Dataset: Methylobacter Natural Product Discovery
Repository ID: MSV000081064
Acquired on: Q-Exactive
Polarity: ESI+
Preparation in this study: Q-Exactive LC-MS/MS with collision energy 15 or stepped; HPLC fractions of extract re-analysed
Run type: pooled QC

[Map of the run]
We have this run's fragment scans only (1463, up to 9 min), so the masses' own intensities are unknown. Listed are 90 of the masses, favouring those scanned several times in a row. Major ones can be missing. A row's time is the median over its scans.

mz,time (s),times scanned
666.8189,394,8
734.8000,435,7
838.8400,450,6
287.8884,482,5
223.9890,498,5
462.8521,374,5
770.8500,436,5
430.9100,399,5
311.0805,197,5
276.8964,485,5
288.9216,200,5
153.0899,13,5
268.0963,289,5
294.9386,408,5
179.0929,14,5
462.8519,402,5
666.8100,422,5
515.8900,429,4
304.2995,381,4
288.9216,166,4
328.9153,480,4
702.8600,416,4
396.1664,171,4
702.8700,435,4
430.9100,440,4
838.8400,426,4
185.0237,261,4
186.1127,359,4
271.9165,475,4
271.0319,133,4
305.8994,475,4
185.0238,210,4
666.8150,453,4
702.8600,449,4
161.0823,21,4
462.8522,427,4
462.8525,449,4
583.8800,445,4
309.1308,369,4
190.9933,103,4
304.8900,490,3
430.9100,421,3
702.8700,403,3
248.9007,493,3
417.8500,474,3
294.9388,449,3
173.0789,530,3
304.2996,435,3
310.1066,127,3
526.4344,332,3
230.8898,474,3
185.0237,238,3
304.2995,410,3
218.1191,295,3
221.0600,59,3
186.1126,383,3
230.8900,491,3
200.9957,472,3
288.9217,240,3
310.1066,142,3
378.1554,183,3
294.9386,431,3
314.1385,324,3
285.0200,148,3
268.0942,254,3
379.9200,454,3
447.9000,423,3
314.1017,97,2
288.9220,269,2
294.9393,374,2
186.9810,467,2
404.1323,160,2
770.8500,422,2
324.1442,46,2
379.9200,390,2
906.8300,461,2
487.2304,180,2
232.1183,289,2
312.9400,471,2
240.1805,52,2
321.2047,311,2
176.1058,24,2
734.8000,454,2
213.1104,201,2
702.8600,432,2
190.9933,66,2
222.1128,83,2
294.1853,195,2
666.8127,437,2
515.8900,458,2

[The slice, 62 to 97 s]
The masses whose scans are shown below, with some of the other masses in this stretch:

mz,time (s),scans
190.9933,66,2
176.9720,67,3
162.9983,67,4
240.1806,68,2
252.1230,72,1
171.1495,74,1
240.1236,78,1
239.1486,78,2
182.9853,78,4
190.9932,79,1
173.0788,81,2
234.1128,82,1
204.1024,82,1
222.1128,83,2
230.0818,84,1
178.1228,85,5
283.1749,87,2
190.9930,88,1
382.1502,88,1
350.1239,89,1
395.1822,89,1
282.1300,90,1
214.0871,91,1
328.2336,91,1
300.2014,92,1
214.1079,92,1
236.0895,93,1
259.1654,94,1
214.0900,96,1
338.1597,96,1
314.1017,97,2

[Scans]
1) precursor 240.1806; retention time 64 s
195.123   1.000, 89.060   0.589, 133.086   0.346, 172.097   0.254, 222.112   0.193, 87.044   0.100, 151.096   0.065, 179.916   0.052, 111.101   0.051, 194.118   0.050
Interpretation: C10H26NO5+; most likely C10H22O5 as [M+NH4]+. No structure assigned. Likely class: Organooxygen compounds.
Candidates for C10H22O5 [M+NH4]+, with the chance of each:
3,6,9,12-Tetraoxatetradecan-1-ol, CCOCCOCCOCCOCCO, p=43%
other, p=57%
Assigned peaks:
195.123 = C8H19O5+ (loss of C2H7N)
151.096 = C6H15O4+ (loss of C4H11NO)
89.060 = C4H9O2+
87.044 = C4H7O2+

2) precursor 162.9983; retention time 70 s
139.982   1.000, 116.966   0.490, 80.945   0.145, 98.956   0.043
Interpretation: Reads as inorganic or metal-containing ion.

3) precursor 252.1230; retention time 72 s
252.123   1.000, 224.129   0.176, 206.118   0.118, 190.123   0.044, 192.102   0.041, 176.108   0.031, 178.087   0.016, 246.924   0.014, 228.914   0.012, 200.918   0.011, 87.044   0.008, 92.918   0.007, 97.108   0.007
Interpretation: C13H18NO4+; most likely C13H17NO4 as [M+H]+. No structure assigned.
Assigned peaks:
252.123 = C13H18NO4+ (precursor)
224.129 = C12H18NO3+ (loss of CO)
206.118 = C12H16NO2+ (loss of CH2O2)
192.102 = C11H14NO2+ (loss of C2H4O2)
190.123 = C12H16NO+ (loss of CH2O3)
178.087 = C10H12NO2+ (loss of C3H6O2)
176.108 = C11H14NO+ (loss of C2H4O3)
87.044 = C4H7O2+

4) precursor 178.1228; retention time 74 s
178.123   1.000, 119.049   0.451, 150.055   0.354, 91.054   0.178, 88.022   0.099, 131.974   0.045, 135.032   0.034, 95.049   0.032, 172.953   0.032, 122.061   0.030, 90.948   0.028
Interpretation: Composition C11H16NO+; not identified further.
Candidates for C11H16NO [M]+, with the chance of each:
[(E)-2-(4-hydroxyphenyl)ethenyl]-trimethylazanium, C[N+](C)(C)C=Cc1ccc(O)cc1, p=12%
trimethyl(phenacyl)azanium, C[N+](C)(C)CC(=O)c1ccccc1, p=10%
trimethyl-(4-methylbenzoyl)azanium, Cc1ccc(C(=O)[N+](C)(C)C)cc1, p=6%
(2-formylphenyl)methyl-trimethylazanium, C[N+](C)(C)Cc1ccccc1C=O, p=5%
other, p=67%
Assigned peaks:
178.123 = C11H16NO+ (precursor)
122.061 = C7H8NO+ (loss of C4H8)
119.049 = C8H7O+ (loss of C3H9N)
95.049 = C6H7O+ (loss of C5H9N)
91.054 = C7H7+ (loss of C4H9NO)

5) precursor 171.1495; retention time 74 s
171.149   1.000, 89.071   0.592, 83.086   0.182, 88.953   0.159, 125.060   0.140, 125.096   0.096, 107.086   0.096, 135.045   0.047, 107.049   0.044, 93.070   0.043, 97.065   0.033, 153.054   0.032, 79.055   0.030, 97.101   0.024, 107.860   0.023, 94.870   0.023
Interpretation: C9H19N2O+; most likely C9H18N2O as [M+H]+. No structure assigned.
Assigned peaks:
171.149 = C9H19N2O+ (precursor)
125.096 = C8H13O+ (loss of CH6N2)
107.086 = C8H11+
97.101 = C7H13+ (loss of C2H6N2O)
97.065 = C6H9O+ (loss of C3H10N2)
93.070 = C7H9+
89.071 = C3H9N2O+ (loss of C6H10)
83.086 = C6H11+ (loss of C3H8N2O)
79.055 = C6H7+

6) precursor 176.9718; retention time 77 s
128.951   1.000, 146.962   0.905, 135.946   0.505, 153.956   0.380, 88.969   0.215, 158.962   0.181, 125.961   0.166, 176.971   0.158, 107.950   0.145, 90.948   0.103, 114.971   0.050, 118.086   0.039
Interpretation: Reads as inorganic or metal-containing ion.

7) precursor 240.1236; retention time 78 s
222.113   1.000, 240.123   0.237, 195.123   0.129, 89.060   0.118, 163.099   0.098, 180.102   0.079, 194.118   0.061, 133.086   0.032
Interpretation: C12H18NO4+; most likely C12H17NO4 as [M+H]+. No structure assigned.
Assigned peaks:
240.123 = C12H18NO4+ (precursor)
222.113 = C12H16NO3+ (loss of H2O)
194.118 = C11H16NO2+ (loss of CH2O2)
180.102 = C10H14NO2+ (loss of C2H4O2)
89.060 = C4H9O2+

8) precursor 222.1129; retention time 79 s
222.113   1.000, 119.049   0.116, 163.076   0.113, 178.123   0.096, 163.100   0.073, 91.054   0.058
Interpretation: C12H16NO3+; most likely C12H15NO3 as [M+H]+. No structure assigned.
Candidates for C12H15NO3 [M+H]+, with the chance of each:
CCOC(=O)CNC(=O)c1cccc(C)c1, p=28%
other, p=72%
Assigned peaks:
222.113 = C12H16NO3+ (precursor)
178.123 = C11H16NO+ (loss of CO2)
163.100 = C10H13NO+•
163.076 = C10H11O2+ (loss of C2H5NO)
119.049 = C8H7O+
91.054 = C7H7+

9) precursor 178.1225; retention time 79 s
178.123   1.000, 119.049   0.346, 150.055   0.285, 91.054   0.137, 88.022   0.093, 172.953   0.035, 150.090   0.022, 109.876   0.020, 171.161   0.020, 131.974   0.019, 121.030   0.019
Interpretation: Composition C11H16NO+; not identified further. May be an in-source fragment.
Assigned peaks:
178.123 = C11H16NO+ (precursor)
119.049 = C8H7O+ (loss of C3H9N)
91.054 = C7H7+ (loss of C4H9NO)

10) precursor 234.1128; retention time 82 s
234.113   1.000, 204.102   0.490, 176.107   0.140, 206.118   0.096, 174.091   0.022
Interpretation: C13H16NO3+; most likely C13H15NO3 as [M+H]+. No structure assigned.
Assigned peaks:
234.113 = C13H16NO3+ (precursor)
206.118 = C12H16NO2+ (loss of CO)
204.102 = C12H14NO2+ (loss of CH2O)
176.107 = C11H14NO+ (loss of C2H2O2)
174.091 = C11H12NO+ (loss of C2H4O2)

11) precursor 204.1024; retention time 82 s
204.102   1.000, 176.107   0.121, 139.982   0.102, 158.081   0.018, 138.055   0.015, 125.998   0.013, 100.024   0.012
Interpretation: C12H14NO2+; most likely C12H13NO2 as [M+H]+. No structure assigned.
Assigned peaks:
204.102 = C12H14NO2+ (precursor)
176.107 = C11H14NO+ (loss of CO)
138.055 = C7H8NO2+ (loss of C5H6)

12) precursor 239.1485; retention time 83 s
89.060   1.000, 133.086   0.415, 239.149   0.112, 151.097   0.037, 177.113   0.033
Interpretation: Tentatively pentaethylene glycol, OCCOCCOCCOCCOCCO (C10H22O6, [M+H]+). Likely class: Organooxygen compounds.
Candidates for C10H22O6 [M+H]+, with the chance of each:
pentaethylene glycol, OCCOCCOCCOCCOCCO, p=67%
other, p=33%
Assigned peaks:
239.149 = C10H23O6+ (precursor)
133.086 = C6H13O3+
89.060 = C4H9O2+

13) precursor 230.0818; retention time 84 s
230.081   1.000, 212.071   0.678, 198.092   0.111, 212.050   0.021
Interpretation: C13H12NO3+; most likely C13H11NO3 as [M+H]+. No structure assigned.
Assigned peaks:
230.081 = C13H12NO3+ (precursor)
212.071 = C13H10NO2+ (loss of H2O)

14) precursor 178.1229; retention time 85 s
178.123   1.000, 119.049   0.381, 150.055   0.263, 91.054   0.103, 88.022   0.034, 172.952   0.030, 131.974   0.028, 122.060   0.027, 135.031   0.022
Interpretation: Composition C11H16NO+; not identified further.
Candidates for C11H16NO [M]+, with the chance of each:
[(E)-2-(4-hydroxyphenyl)ethenyl]-trimethylazanium, C[N+](C)(C)C=Cc1ccc(O)cc1, p=12%
trimethyl(phenacyl)azanium, C[N+](C)(C)CC(=O)c1ccccc1, p=10%
trimethyl-(4-methylbenzoyl)azanium, Cc1ccc(C(=O)[N+](C)(C)C)cc1, p=6%
(2-formylphenyl)methyl-trimethylazanium, C[N+](C)(C)Cc1ccccc1C=O, p=5%
other, p=67%
Assigned peaks:
178.123 = C11H16NO+ (precursor)
122.060 = C7H8NO+ (loss of C4H8)
119.049 = C8H7O+ (loss of C3H9N)
91.054 = C7H7+ (loss of C4H9NO)

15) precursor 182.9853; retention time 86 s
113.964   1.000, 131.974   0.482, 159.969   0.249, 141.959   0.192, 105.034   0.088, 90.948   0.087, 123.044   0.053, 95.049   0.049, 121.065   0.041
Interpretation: Reads as inorganic or metal-containing ion.

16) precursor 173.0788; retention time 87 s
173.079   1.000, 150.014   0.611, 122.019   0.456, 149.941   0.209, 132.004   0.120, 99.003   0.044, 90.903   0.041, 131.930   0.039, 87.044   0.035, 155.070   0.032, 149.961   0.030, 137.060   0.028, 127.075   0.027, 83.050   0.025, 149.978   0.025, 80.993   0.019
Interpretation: Tentative composition C6H14NaO4+. The call may need more than this one scan. Much of the strong signal is not assigned to this ion.

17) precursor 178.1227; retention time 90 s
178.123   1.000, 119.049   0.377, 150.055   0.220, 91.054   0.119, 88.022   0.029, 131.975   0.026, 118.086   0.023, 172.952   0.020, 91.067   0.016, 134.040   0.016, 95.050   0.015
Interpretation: Composition C11H16NO+; not identified further.
Candidates for C11H16NO [M]+, with the chance of each:
[(E)-2-(4-hydroxyphenyl)ethenyl]-trimethylazanium, C[N+](C)(C)C=Cc1ccc(O)cc1, p=12%
trimethyl(phenacyl)azanium, C[N+](C)(C)CC(=O)c1ccccc1, p=10%
trimethyl-(4-methylbenzoyl)azanium, Cc1ccc(C(=O)[N+](C)(C)C)cc1, p=6%
(2-formylphenyl)methyl-trimethylazanium, C[N+](C)(C)Cc1ccccc1C=O, p=5%
other, p=67%
Assigned peaks:
178.123 = C11H16NO+ (precursor)
119.049 = C8H7O+ (loss of C3H9N)
91.054 = C7H7+ (loss of C4H9NO)

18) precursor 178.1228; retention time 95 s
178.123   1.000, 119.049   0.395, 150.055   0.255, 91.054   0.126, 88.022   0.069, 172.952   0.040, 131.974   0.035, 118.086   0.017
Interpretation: Composition C11H16NO+; not identified further.
Candidates for C11H16NO [M]+, with the chance of each:
[(E)-2-(4-hydroxyphenyl)ethenyl]-trimethylazanium, C[N+](C)(C)C=Cc1ccc(O)cc1, p=12%
trimethyl(phenacyl)azanium, C[N+](C)(C)CC(=O)c1ccccc1, p=10%
trimethyl-(4-methylbenzoyl)azanium, Cc1ccc(C(=O)[N+](C)(C)C)cc1, p=6%
(2-formylphenyl)methyl-trimethylazanium, C[N+](C)(C)Cc1ccccc1C=O, p=5%
other, p=67%
Assigned peaks:
178.123 = C11H16NO+ (precursor)
119.049 = C8H7O+ (loss of C3H9N)
91.054 = C7H7+ (loss of C4H9NO)

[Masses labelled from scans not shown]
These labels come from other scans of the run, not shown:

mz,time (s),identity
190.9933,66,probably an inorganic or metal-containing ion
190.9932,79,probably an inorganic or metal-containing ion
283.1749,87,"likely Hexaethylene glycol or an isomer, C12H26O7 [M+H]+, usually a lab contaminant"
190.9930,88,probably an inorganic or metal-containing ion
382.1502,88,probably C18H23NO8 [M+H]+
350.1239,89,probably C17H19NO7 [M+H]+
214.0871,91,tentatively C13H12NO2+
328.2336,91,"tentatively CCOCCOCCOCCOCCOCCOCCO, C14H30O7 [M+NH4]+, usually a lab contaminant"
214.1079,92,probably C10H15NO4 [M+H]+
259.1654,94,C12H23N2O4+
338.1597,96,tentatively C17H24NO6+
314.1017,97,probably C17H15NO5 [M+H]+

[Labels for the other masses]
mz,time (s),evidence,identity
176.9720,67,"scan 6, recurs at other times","probably an inorganic or metal-containing ion (perhaps background, or a peak's tail)"
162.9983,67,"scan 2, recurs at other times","probably an inorganic or metal-containing ion (perhaps background, or a peak's tail)"
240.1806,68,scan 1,probably C10H22O5 [M+NH4]+
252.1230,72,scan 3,probably C13H17NO4 [M+H]+
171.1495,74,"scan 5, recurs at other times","probably C9H18N2O [M+H]+ (perhaps background, or a peak's tail)"
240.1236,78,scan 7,probably C12H17NO4 [M+H]+
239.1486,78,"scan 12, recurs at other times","tentatively pentaethylene glycol, C10H22O6 [M+H]+, usually a lab contaminant (perhaps background, or a peak's tail)"
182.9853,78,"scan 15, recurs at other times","probably an inorganic or metal-containing ion (perhaps background, or a peak's tail)"
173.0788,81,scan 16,tentatively C6H14NaO4+ (the spectrum may be mixed)
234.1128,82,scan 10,probably C13H15NO3 [M+H]+
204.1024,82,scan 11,probably C12H13NO2 [M+H]+
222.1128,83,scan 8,probably C12H15NO3 [M+H]+
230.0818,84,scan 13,probably C13H11NO3 [M+H]+
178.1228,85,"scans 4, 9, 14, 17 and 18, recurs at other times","C11H16NO+ (perhaps background, or a peak's tail)"
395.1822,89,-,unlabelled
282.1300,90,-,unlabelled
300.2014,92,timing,"probably [M+NH4]+ of the molecule that gives 283.1749 (likely Hexaethylene glycol or an isomer), usually a lab contaminant"
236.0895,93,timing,probably [M+Na]+ of the molecule that gives 214.1079 (C10H15NO4)
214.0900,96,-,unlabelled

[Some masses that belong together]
- At 87 s, 2 masses probably come from one molecule, likely Hexaethylene glycol or an isomer (C12H26O7), usually a lab contaminant: 283.1749 [M+H]+ and 300.2014 [M+NH4]+.
- At 92 s, 2 masses probably come from one molecule, C10H15NO4: 214.1079 [M+H]+ and 236.0895 [M+Na]+.